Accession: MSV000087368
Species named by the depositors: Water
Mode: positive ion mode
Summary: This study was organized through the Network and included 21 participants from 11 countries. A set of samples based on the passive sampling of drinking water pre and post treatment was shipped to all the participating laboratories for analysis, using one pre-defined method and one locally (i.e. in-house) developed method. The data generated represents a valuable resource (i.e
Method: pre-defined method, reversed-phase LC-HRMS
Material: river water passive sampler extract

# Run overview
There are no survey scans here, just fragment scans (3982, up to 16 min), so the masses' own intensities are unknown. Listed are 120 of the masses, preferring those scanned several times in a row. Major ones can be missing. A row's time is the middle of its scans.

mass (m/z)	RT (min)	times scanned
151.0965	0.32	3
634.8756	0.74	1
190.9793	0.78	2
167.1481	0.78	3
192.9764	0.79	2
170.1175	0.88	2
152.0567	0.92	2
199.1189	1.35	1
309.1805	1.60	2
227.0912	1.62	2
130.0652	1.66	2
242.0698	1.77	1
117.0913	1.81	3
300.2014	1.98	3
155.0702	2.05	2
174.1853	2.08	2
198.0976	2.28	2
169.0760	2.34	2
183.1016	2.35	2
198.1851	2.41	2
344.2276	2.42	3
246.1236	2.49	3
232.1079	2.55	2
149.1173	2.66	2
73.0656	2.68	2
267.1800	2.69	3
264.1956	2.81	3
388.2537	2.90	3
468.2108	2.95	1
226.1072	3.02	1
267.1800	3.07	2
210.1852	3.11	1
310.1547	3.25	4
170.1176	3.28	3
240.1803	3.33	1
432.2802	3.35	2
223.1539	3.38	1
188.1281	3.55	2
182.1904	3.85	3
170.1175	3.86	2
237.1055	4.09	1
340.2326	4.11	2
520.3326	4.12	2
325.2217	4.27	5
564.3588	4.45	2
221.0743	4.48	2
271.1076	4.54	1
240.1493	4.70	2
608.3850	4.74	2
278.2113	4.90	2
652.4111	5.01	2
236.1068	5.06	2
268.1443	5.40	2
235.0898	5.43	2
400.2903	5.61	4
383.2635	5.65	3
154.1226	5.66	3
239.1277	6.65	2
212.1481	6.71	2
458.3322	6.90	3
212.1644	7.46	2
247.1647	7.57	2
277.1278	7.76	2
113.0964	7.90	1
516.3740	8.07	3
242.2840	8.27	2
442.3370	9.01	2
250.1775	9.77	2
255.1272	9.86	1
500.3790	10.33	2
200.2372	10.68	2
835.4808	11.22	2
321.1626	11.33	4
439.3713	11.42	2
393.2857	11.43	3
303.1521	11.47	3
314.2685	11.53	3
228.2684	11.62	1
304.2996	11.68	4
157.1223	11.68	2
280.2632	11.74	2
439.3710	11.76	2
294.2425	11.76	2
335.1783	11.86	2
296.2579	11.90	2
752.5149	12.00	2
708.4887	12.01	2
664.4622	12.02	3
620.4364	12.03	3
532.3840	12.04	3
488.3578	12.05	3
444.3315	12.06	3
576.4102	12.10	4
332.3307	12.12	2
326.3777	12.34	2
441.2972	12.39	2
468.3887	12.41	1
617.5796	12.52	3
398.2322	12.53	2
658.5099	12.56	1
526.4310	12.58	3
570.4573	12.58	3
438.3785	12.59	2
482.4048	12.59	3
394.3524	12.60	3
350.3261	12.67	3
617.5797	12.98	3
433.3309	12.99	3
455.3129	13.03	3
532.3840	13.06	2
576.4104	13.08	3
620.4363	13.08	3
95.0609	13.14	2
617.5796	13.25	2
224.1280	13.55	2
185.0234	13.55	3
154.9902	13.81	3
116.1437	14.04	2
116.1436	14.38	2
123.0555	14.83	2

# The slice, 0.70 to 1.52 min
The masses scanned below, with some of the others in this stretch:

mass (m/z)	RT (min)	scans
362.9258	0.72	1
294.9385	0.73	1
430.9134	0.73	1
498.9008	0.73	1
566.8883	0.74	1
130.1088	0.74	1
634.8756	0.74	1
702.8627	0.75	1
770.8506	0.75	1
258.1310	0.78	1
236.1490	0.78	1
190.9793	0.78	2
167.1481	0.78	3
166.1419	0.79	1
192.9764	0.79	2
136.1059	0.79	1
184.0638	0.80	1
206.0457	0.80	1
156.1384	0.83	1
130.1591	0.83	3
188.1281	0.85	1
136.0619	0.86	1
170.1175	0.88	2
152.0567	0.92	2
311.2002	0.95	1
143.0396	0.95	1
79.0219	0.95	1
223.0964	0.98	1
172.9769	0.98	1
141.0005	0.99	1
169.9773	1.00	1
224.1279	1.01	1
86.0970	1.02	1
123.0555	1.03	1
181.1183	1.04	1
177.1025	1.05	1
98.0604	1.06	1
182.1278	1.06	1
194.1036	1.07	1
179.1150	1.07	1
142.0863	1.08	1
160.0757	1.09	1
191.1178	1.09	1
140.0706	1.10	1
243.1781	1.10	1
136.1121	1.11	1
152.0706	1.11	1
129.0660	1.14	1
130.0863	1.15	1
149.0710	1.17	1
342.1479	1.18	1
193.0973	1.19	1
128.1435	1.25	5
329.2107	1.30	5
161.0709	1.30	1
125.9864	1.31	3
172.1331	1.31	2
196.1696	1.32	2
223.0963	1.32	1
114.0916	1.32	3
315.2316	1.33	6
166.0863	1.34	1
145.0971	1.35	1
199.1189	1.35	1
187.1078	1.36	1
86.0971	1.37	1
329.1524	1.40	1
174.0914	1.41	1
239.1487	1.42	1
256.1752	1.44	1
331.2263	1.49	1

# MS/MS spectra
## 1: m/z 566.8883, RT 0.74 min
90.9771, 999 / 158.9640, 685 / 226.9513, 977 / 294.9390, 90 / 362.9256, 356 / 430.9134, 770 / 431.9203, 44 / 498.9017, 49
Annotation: Likely salt cluster ion. Estimated probability 0.80.

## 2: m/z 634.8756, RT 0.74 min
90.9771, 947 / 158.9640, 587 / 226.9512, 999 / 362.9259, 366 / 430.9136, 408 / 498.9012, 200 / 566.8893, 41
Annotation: Likely salt cluster ion. Estimated probability 0.80.

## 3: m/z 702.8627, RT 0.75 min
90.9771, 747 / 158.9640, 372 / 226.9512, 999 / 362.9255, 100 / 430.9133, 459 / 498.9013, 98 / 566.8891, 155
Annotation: Likely salt cluster ion. Estimated probability 0.89.

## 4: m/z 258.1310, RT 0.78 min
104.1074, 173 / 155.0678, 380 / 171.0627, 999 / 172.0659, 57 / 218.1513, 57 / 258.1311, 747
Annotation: Best ion formula, uncertain: C10H21NNaO5+. This ion alone may not settle the call. Estimated probability 0.70.
Peaks: 258.1311 C10H21NNaO5+ (precursor) | 171.0627 C6H12NaO4+ (C4H9NO lost) | 155.0678 C6H12NaO3+ (C4H9NO2 lost) | 104.1074 C5H14NO+ (C5H7NaO4 lost)

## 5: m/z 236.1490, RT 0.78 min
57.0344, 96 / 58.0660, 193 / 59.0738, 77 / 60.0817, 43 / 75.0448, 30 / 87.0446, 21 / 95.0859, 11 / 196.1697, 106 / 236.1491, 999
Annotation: Best ion formula, uncertain: C10H22NO5+. Estimated probability 0.72. Class: Carboxylic acids and derivatives.
Peaks: 236.1491 C10H22NO5+ (precursor) | 95.0859 C7H11+ | 87.0446 C4H7O2+ (C6H15NO3 lost) | 75.0448 C3H7O2+ (C7H15NO3 lost) | 60.0817 C3H10N+ (C7H12O5 lost) | 58.0660 C3H8N+ (C7H14O5 lost) | 57.0344 C3H5O+ (C7H17NO4 lost)
Candidates, with the chance of each: C[N+](C)(C)C(CCOCC(O)CO)C(=O)[O-] as [M+H]+, p=6% | C[N+](C)(C)CC(O)CC(=O)OCC(O)CO as [M]+ (in silico), p=5% | none of these, p=89%

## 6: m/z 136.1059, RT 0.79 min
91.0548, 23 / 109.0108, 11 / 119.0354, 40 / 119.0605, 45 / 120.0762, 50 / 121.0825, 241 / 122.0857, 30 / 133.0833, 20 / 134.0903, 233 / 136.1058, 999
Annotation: Formula: undetermined. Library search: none.

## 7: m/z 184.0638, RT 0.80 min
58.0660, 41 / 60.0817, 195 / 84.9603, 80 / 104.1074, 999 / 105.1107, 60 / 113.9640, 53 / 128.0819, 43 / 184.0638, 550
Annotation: [M+H]+ of C5H13NO4S, probably choline sulfate, C[N+](C)(C)CCOS(=O)(=O)[O-]. Estimated probability 0.81. Class: Organic sulfuric acids and derivatives.
Peaks: 184.0638 C5H14NO4S+ (precursor) | 104.1074 C5H14NO+ choline | 60.0817 C3H10N+ protonated trimethylamine | 58.0660 C3H8N+ dimethyliminium
Candidates for C5H13NO4S [M+H]+, with the chance of each: choline sulfate, C[N+](C)(C)CCOS(=O)(=O)[O-], p=81% | none of these, p=19%

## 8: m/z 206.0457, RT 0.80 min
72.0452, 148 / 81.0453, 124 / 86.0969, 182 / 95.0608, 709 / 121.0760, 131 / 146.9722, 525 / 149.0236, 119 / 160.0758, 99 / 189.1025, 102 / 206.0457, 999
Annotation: Appears at about the same time as scan 7, and together they fit one molecule, C5H13NO4S, as [M+H]+ there and [M+Na]+ here. That would make the ion C5H13NNaO4S+.

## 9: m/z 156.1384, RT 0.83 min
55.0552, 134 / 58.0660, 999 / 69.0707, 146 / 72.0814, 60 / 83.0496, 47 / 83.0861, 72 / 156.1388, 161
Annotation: [M+H]+ of C9H17NO, probably Triacetonamine, CC1(C)CC(=O)CC(C)(C)N1. Estimated probability 0.83. Class: Piperidines.
Peaks: 156.1388 C9H18NO+ (precursor) | 83.0861 C6H11+ (C3H7NO lost) | 83.0496 C5H7O+ (C4H11N lost) | 72.0814 C4H10N+ (C5H8O lost) | 69.0707 C5H9+ (C4H9NO lost) | 58.0660 C3H8N+ (C6H10O lost) | 55.0552 C4H7+ (C5H11NO lost)
Candidates for C9H17NO [M+H]+, with the chance of each: Triacetonamine, CC1(C)CC(=O)CC(C)(C)N1, p=83% | none of these, p=17%

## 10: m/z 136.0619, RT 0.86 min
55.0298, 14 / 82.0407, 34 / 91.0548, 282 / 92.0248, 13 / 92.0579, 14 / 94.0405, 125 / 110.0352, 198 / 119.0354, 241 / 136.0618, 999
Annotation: The ion is C5H6N5+.

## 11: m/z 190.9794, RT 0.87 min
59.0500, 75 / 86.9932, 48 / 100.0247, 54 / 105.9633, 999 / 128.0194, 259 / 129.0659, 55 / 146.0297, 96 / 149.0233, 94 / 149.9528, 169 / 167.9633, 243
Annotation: Likely inorganic or metal-containing ion. Estimated probability 0.80.

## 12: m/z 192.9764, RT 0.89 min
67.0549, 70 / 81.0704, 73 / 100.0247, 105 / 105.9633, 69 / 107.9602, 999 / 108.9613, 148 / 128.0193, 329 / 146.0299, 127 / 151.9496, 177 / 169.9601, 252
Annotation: Probably not a sample metabolite as such: calcium adduct ion, CaC3H4N3O3Na+. This scan alone may not settle the call. Estimated probability 0.65.

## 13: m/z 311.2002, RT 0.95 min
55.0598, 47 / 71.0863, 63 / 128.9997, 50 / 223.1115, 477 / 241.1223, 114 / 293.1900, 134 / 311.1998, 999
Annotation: [M+H]+ of C21H26O2; probably Cannabinol, CCCCCc1cc(O)c2c(c1)OC(C)(C)c1ccc(C)cc1-2 or a near isomer. Estimated probability 0.83. Class: Benzopyrans.
Peaks: 311.1998 C21H27O2+ (precursor) | 293.1900 C21H25O+ (H2O lost) | 241.1223 C16H17O2+ (C5H10 lost) | 223.1115 C16H15O+ (C5H12O lost) | 71.0863 C5H11+
Candidates for C21H26O2 [M+H]+, with the chance of each: Cannabinol, CCCCCc1cc(O)c2c(c1)OC(C)(C)c1ccc(C)cc1-2, p=39% | Cannabinodiol, C=C(C)c1ccc(C)cc1-c1c(O)cc(CCCCC)cc1O, p=5% | none of these, p=56%

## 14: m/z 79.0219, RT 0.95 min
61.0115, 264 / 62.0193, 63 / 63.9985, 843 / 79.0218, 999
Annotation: Best ion formula, uncertain: C2H7OS+. Estimated probability 0.90.
Peaks: 79.0218 C2H7OS+ (precursor) | 61.0115 C2H5S+ (H2O lost)
Candidates for C2H6OS [M+H]+, with the chance of each: Dimethyl sulfoxide, C[S+](C)[O-], p=31% | 2-Mercaptoethanol, OCCS, p=4% | none of these, p=65%

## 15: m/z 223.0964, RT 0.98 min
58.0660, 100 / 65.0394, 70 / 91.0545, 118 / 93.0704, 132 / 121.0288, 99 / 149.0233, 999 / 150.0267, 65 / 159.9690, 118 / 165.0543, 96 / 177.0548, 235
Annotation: Tentatively Diethyl phthalate, CCOC(=O)c1ccccc1C(=O)OCC or a related isomer (C12H14O4, [M+H]+). Estimated probability 0.60. Class: Benzene and substituted derivatives.
Peaks: 177.0548 C10H9O3+ (C2H6O lost) | 165.0543 C9H9O3+ (C3H6O lost) | 149.0233 C8H5O3+ (C4H10O lost) | 121.0288 C7H5O2+ (C5H10O2 lost) | 93.0704 C7H9+ (C5H6O4 lost) | 91.0545 C7H7+ (C5H8O4 lost) | 65.0394 C5H5+ (C7H10O4 lost)
Candidates for C12H14O4 [M+H]+, with the chance of each: Diethyl phthalate, CCOC(=O)c1ccccc1C(=O)OCC, p=35% | none of these, p=65%

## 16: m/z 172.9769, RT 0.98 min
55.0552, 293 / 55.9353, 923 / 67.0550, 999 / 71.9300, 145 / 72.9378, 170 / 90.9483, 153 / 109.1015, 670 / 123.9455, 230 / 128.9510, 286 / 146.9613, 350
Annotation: Probably not a sample metabolite as such: iron adduct ion, FeC4H7NO3+. Estimated probability 0.95.

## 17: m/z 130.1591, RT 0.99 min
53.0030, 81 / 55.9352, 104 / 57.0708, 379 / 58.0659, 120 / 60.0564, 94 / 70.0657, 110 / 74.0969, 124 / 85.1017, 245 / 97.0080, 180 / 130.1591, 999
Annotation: Best ion formula, uncertain: C8H20N+. Estimated probability 0.78.
Peaks: 130.1591 C8H20N+ (precursor) | 85.1017 C6H13+ (C2H7N lost) | 74.0969 C4H12N+ (C4H8 lost) | 58.0659 C3H8N+ (C5H12 lost) | 57.0708 C4H9+ (C4H11N lost)

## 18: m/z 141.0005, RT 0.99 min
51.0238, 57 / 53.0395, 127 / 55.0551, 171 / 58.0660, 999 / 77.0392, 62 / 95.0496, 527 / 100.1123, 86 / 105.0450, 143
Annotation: Best ion formula, uncertain: C6H5O2S+. This ion alone may not settle the call. Much of the strong signal is not assigned to this ion.

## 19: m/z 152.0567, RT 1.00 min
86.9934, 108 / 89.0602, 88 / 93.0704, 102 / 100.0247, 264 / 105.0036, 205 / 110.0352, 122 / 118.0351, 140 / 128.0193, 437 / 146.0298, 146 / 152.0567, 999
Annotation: The ion is C5H6N5O+. This scan alone may not settle the call.

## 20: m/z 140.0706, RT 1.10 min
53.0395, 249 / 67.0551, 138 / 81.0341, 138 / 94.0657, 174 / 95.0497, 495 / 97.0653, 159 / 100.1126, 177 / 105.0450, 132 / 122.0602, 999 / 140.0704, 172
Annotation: Ion C7H10NO2+, likely [M+H]+ of C7H9NO2; structure open. Estimated probability 0.94.
Peaks: 140.0704 C7H10NO2+ (precursor) | 122.0602 C7H8NO+ (H2O lost) | 97.0653 C6H9O+ (HNCO lost) | 95.0497 C6H7O+ (CH3NO lost) | 94.0657 C6H8N+ (CH2O2 lost) | 81.0341 C5H5O+ (C2H5NO lost) | 67.0551 C5H7+ (C2H3NO2 lost) | 53.0395 C4H5+ (C3H5NO2 lost)
Candidates for C7H9NO2 [M+H]+, with the chance of each: 4-[amino(hydroxy)methyl]phenol, NC(O)c1ccc(O)cc1, p=26% | none of these, p=74%

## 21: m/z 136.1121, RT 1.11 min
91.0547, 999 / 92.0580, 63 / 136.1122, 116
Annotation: The ion is C9H14N+. Estimated probability 1.00. Class: Benzene and substituted derivatives.
Peaks: 136.1122 C9H14N+ (precursor) | 91.0547 C7H7+ (C2H7N lost)

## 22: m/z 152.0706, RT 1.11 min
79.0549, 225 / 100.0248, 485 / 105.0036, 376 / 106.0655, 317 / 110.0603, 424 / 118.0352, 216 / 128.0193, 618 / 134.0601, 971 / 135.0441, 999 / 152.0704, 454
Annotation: The ion is C8H10NO2+. Estimated probability 0.99.
Peaks: 152.0704 C8H10NO2+ (precursor) | 135.0441 C8H7O2+ (NH3 lost) | 134.0601 C8H8NO+ (H2O lost) | 110.0603 C6H8NO+ (C2H2O lost) | 106.0655 C7H8N+ (CH2O2 lost) | 79.0549 C6H7+ (C2H3NO2 lost)

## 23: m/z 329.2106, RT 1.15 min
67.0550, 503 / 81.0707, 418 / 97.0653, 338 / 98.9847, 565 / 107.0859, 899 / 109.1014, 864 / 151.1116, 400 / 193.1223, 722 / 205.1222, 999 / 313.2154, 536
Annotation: The ion is C21H29O3+. Estimated probability 0.98.
Peaks: 205.1222 C13H17O2+ (C8H12O lost) | 193.1223 C12H17O2+ (C9H12O lost) | 151.1116 C10H15O+ (C11H14O2 lost) | 109.1014 C8H13+ | 107.0859 C8H11+ | 97.0653 C6H9O+ | 81.0707 C6H9+ | 67.0550 C5H7+

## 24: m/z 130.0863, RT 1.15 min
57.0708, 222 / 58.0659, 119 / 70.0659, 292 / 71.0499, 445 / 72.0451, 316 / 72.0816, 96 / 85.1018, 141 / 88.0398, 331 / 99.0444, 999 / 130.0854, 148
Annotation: Ion C6H12NO2+, likely [M+H]+ of C6H11NO2; structure open. Estimated probability 0.91.
Peaks: 130.0854 C6H12NO2+ (precursor) | 99.0444 C5H7O2+ (CH5N lost) | 88.0398 C3H6NO2+ (C3H6 lost) | 72.0816 C4H10N+ (C2H2O2 lost) | 72.0451 C3H6NO+ (C3H6O lost) | 71.0499 C4H7O+ (C2H5NO lost) | 70.0659 C4H8N+ (C2H4O2 lost) | 58.0659 C3H8N+ (C3H4O2 lost) | 57.0708 C4H9+ (C2H3NO2 lost)

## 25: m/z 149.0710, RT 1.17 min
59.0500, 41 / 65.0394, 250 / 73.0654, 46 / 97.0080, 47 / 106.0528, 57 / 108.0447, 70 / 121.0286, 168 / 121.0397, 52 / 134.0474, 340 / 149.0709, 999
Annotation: The ion is C8H9N2O+. Estimated probability 0.94.
Peaks: 149.0709 C8H9N2O+ (precursor) | 134.0474 C7H6N2O+• | 121.0397 C6H5N2O+ (C2H4 lost) | 108.0447 C6H6NO+ (C2H3N lost) | 106.0528 C6H6N2+• | 65.0394 C5H5+ (C3H4N2O lost)
Candidates for C8H8N2O [M+H]+, with the chance of each: 5-methoxybenzimidazole, COc1ccc2nc[nH]c2c1, p=34% | N-methyl-1,3-benzoxazol-2-amine, CNc1nc2ccccc2o1, p=14% | none of these, p=52%

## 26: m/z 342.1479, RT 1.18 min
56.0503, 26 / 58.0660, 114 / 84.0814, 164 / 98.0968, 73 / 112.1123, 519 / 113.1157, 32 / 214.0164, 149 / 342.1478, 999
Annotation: Putatively Sulpiride (C15H23N3O4S, [M+H]+): O(C)c1ccc(S(N)(=O)=O)cc1C(=O)NCC1CCCN1CC A positional isomer or stereoisomer could give the same spectrum. Compound class: Benzenoids / Benzene and substituted derivatives.
Peaks: 342.1478 C15H24N3O4S+ (precursor) | 214.0164 C8H8NO4S+ (C7H16N2 lost) | 112.1123 C7H14N+ | 98.0968 C6H12N+ | 84.0814 C5H10N+ | 58.0660 C3H8N+ | 56.0503 C3H6N+

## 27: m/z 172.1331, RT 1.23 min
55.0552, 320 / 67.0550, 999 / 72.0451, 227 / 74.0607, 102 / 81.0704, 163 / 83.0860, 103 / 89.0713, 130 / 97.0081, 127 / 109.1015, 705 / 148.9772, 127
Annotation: The ion is C9H18NO2+. Estimated probability 1.00.
Peaks: 109.1015 C8H13+ (CH5NO2 lost) | 83.0860 C6H11+ (C3H7NO2 lost) | 81.0704 C6H9+ (C3H9NO2 lost) | 67.0550 C5H7+ (C4H11NO2 lost) | 55.0552 C4H7+ (C5H11NO2 lost)

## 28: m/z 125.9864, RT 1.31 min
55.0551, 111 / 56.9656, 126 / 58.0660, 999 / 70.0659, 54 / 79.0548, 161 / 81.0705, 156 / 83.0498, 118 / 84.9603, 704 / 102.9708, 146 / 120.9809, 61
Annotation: Formula: undetermined. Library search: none.

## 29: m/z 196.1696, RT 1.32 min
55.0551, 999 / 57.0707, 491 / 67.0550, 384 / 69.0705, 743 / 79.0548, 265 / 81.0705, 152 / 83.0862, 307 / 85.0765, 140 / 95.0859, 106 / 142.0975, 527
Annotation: The ion is C12H22NO+. Estimated probability 1.00.
Peaks: 95.0859 C7H11+ (C5H11NO lost) | 83.0862 C6H11+ (C6H11NO lost) | 81.0705 C6H9+ (C6H13NO lost) | 79.0548 C6H7+ (C6H15NO lost) | 69.0705 C5H9+ (C7H13NO lost) | 67.0550 C5H7+ (C7H15NO lost) | 57.0707 C4H9+ (C8H13NO lost) | 55.0551 C4H7+ (C8H15NO lost)

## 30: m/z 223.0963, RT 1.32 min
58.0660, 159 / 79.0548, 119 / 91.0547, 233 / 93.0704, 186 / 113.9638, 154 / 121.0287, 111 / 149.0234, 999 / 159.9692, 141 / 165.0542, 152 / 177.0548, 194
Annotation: Tentatively Diethyl phthalate, CCOC(=O)c1ccccc1C(=O)OCC or a related isomer (C12H14O4, [M+H]+). Estimated probability 0.59. Class: Benzene and substituted derivatives.
Peaks: 177.0548 C10H9O3+ (C2H6O lost) | 165.0542 C9H9O3+ (C3H6O lost) | 149.0234 C8H5O3+ (C4H10O lost) | 121.0287 C7H5O2+ (C5H10O2 lost) | 93.0704 C7H9+ (C5H6O4 lost) | 91.0547 C7H7+ (C5H8O4 lost) | 79.0548 C6H7+ (C6H8O4 lost)
Candidates for C12H14O4 [M+H]+, with the chance of each: Diethyl phthalate, CCOC(=O)c1ccccc1C(=O)OCC, p=35% | none of these, p=65%

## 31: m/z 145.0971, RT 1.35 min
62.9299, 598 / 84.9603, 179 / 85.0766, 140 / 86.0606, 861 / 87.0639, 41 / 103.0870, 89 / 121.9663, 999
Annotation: The ion is C6H13N2O2+. Possibly formed in the source. Much of the strong signal is not assigned to this ion.

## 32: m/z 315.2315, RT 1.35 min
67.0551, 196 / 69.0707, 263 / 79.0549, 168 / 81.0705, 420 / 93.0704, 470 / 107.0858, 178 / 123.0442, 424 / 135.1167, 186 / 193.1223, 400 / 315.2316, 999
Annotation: Ion C21H31O2+, likely [M+H]+ of C21H30O2; structure open. Estimated probability 0.97.
Peaks: 315.2316 C21H31O2+ (precursor) | 193.1223 C12H17O2+ (C9H14 lost) | 135.1167 C10H15+ (C11H16O2 lost) | 123.0442 C7H7O2+ (C14H24 lost) | 107.0858 C8H11+ | 93.0704 C7H9+ | 81.0705 C6H9+ | 79.0549 C6H7+ | 69.0707 C5H9+ | 67.0551 C5H7+
Candidates for C21H30O2 [M+H]+, with the chance of each: delta9-Tetrahydrocannabinol, CCCCCc1cc(O)c2c(c1)OC(C)(C)C1CCC(C)=CC21, p=16% | Cannabidiol, C=C(C)C1CCC(C)=CC1c1c(O)cc(CCCCC)cc1O, p=14% | C=C(C)C1CC(C)C=CC1c1c(O)cc(CCCCC)cc1O, p=4% | C=C(C)C1CCC=C(C)C1c1c(O)cc(CCCCC)cc1O, p=4% | none of these, p=62%

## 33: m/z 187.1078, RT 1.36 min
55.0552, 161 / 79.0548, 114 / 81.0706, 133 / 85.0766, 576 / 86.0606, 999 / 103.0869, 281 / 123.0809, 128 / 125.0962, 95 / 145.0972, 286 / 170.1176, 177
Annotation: Ion C8H15N2O3+, likely [M+H]+ of C8H14N2O3; structure open. Estimated probability 0.93.
Peaks: 145.0972 C6H13N2O2+ (C2H2O lost) | 103.0869 C4H11N2O+ (C4H4O2 lost) | 86.0606 C4H8NO+ (C4H7NO2 lost) | 85.0766 C4H9N2+ (C4H6O3 lost) | 81.0706 C6H9+ (C2H6N2O3 lost) | 79.0548 C6H7+ (C2H8N2O3 lost) | 55.0552 C4H7+ (C4H8N2O3 lost)
Candidates for C8H14N2O3 [M+H]+, with the chance of each: N-[2-(diacetylamino)ethyl]acetamide, CC(=O)NCCN(C(C)=O)C(C)=O, p=29% | none of these, p=71%

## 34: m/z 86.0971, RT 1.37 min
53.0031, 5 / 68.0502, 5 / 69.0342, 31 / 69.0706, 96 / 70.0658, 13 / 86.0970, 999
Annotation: Best ion formula, uncertain: C5H12N+. Estimated probability 0.74.
Peaks: 86.0970 C5H12N+ (precursor) | 70.0658 C4H8N+ (CH4 lost) | 69.0706 C5H9+ (NH3 lost)
Candidates, with the chance of each: Piperidine, C1CCNCC1 as [M+H]+, p=14% | methyl-methylidene-propan-2-ylazanium, C=[N+](C)C(C)C as [M]+, p=8% | 2-methylbutan-1-imine, CCC(C)C=N as [M+H]+, p=3% | none of these, p=75%

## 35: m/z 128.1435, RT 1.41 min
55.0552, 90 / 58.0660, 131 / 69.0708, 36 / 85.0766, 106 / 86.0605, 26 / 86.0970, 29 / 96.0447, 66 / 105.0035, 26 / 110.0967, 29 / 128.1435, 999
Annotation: Ion C8H18N+, likely [M+H]+ of C8H17N; structure open. Estimated probability 0.81.
Peaks: 128.1435 C8H18N+ (precursor) | 86.0970 C5H12N+ (C3H6 lost) | 69.0708 C5H9+ (C3H9N lost) | 58.0660 C3H8N+ (C5H10 lost) | 55.0552 C4H7+ (C4H11N lost)

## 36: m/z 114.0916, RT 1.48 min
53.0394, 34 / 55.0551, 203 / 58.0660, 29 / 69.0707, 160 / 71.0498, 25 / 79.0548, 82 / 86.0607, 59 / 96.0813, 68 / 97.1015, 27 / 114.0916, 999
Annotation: Ion C6H12NO+, likely [M+H]+ of C6H11NO; structure open. Estimated probability 0.74.
Peaks: 114.0916 C6H12NO+ (precursor) | 96.0813 C6H10N+ (H2O lost) | 86.0607 C4H8NO+ (C2H4 lost) | 79.0548 C6H7+ (H2O + NH3 lost) | 71.0498 C4H7O+ (C2H5N lost) | 69.0707 C5H9+ (CH3NO lost) | 58.0660 C3H8N+ (C3H4O lost) | 55.0551 C4H7+ (C2H5NO lost) | 53.0394 C4H5+ (C2H7NO lost)
Candidates, with the chance of each: Caprolactam, OC1=NCCCCC1 as [M+H]+, p=12% | Aminocaproic acid, NCCCCCC(=O)O as [M+H-H2O]+, p=4% | Leucine, CC(C)CC(N)C(=O)O as [M+H-H2O]+, p=4% | 3-iminohexan-2-one, CCCC(=N)C(C)=O as [M+H]+, p=3% | none of these, p=77%

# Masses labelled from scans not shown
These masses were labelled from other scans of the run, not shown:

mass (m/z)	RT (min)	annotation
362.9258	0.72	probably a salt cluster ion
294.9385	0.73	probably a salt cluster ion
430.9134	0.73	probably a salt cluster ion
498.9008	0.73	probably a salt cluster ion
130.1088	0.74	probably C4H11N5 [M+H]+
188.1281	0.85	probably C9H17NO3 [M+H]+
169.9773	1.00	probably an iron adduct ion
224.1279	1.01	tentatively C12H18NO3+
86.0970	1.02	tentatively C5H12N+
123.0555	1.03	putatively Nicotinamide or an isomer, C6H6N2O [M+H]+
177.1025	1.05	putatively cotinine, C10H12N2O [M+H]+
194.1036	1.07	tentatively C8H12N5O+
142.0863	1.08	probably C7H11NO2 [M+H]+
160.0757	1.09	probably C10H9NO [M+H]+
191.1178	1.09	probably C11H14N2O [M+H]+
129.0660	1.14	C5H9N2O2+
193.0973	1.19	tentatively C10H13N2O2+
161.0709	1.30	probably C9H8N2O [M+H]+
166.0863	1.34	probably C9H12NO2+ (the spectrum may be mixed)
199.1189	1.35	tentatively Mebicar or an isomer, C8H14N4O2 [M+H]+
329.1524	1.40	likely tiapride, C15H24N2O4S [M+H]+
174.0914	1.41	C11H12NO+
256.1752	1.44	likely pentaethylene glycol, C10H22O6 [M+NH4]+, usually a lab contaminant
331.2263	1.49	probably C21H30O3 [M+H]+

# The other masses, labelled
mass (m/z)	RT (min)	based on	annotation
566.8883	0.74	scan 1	probably a salt cluster ion
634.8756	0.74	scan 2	probably a salt cluster ion
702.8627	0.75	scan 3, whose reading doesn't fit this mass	not assigned
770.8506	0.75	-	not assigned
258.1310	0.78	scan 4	tentatively C10H21NNaO5+
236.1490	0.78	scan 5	tentatively C10H22NO5+
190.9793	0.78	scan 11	probably an inorganic or metal-containing ion
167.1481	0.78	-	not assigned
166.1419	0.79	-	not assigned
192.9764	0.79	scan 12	probably a calcium adduct ion
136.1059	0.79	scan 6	not assigned
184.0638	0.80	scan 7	likely choline sulfate, C5H13NO4S [M+H]+
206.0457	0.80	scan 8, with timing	probably [M+Na]+ of the molecule that gives 184.0638 (likely choline sulfate)
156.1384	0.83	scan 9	likely Triacetonamine, C9H17NO [M+H]+, usually a lab contaminant
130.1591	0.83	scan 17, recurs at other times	tentatively C8H20N+ (perhaps background, or a peak's tail)
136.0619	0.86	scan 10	probably C5H6N5+
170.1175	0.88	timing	probably [M+H-H2O]+ of the molecule that gives 188.1281 (C9H17NO3)
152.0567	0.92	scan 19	probably C5H6N5O+
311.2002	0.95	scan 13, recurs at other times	likely Cannabinol or an isomer, C21H26O2 [M+H]+ (perhaps background, or a peak's tail)
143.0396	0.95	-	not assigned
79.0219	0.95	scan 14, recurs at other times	tentatively C2H7OS+ (perhaps background, or a peak's tail)
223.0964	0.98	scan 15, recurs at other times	tentatively Diethyl phthalate or an isomer, C12H14O4 [M+H]+, usually a lab contaminant (perhaps background, or a peak's tail)
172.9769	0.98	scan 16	probably an iron adduct ion
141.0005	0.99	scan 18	tentatively C6H5O2S+ (the spectrum may be mixed)
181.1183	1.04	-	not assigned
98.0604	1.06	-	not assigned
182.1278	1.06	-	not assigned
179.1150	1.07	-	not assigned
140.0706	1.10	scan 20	probably C7H9NO2 [M+H]+
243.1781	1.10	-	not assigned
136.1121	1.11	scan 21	C9H14N+
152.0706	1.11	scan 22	C8H10NO2+
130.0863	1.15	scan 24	probably C6H11NO2 [M+H]+
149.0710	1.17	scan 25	C8H9N2O+
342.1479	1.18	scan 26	putatively Sulpiride, C15H23N3O4S [M+H]+
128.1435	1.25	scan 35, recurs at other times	probably C8H17N [M+H]+ (perhaps background, or a peak's tail)
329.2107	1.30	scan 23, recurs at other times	C21H29O3+ (perhaps background, or a peak's tail)
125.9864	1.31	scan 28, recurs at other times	not assigned (perhaps background, or a peak's tail)
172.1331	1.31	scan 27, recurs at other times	C9H18NO2+ (perhaps background, or a peak's tail)
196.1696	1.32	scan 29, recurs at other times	C12H22NO+ (perhaps background, or a peak's tail)
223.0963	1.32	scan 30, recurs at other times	tentatively Diethyl phthalate or an isomer, C12H14O4 [M+H]+, usually a lab contaminant (perhaps background, or a peak's tail)
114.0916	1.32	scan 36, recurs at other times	probably C6H11NO [M+H]+ (perhaps background, or a peak's tail)
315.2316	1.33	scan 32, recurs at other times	probably C21H30O2 [M+H]+ (perhaps background, or a peak's tail)
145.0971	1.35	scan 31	probably C6H13N2O2+ (the spectrum may be mixed)
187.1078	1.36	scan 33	probably C8H14N2O3 [M+H]+
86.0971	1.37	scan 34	tentatively C5H12N+
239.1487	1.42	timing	probably [M+H]+ of the molecule that gives 256.1752 (likely pentaethylene glycol), usually a lab contaminant

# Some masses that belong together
- At 0.80 min, 2 masses probably come from one molecule, likely choline sulfate (C5H13NO4S): 184.0638 [M+H]+ and 206.0457 [M+Na]+.
- At 0.85 min, 2 masses probably come from one molecule, C9H17NO3: 188.1281 [M+H]+ and 170.1175 [M+H-H2O]+.
- At 1.44 min, 2 masses probably come from one molecule, likely pentaethylene glycol (C10H22O6), usually a lab contaminant: 256.1752 [M+NH4]+ and 239.1487 [M+H]+.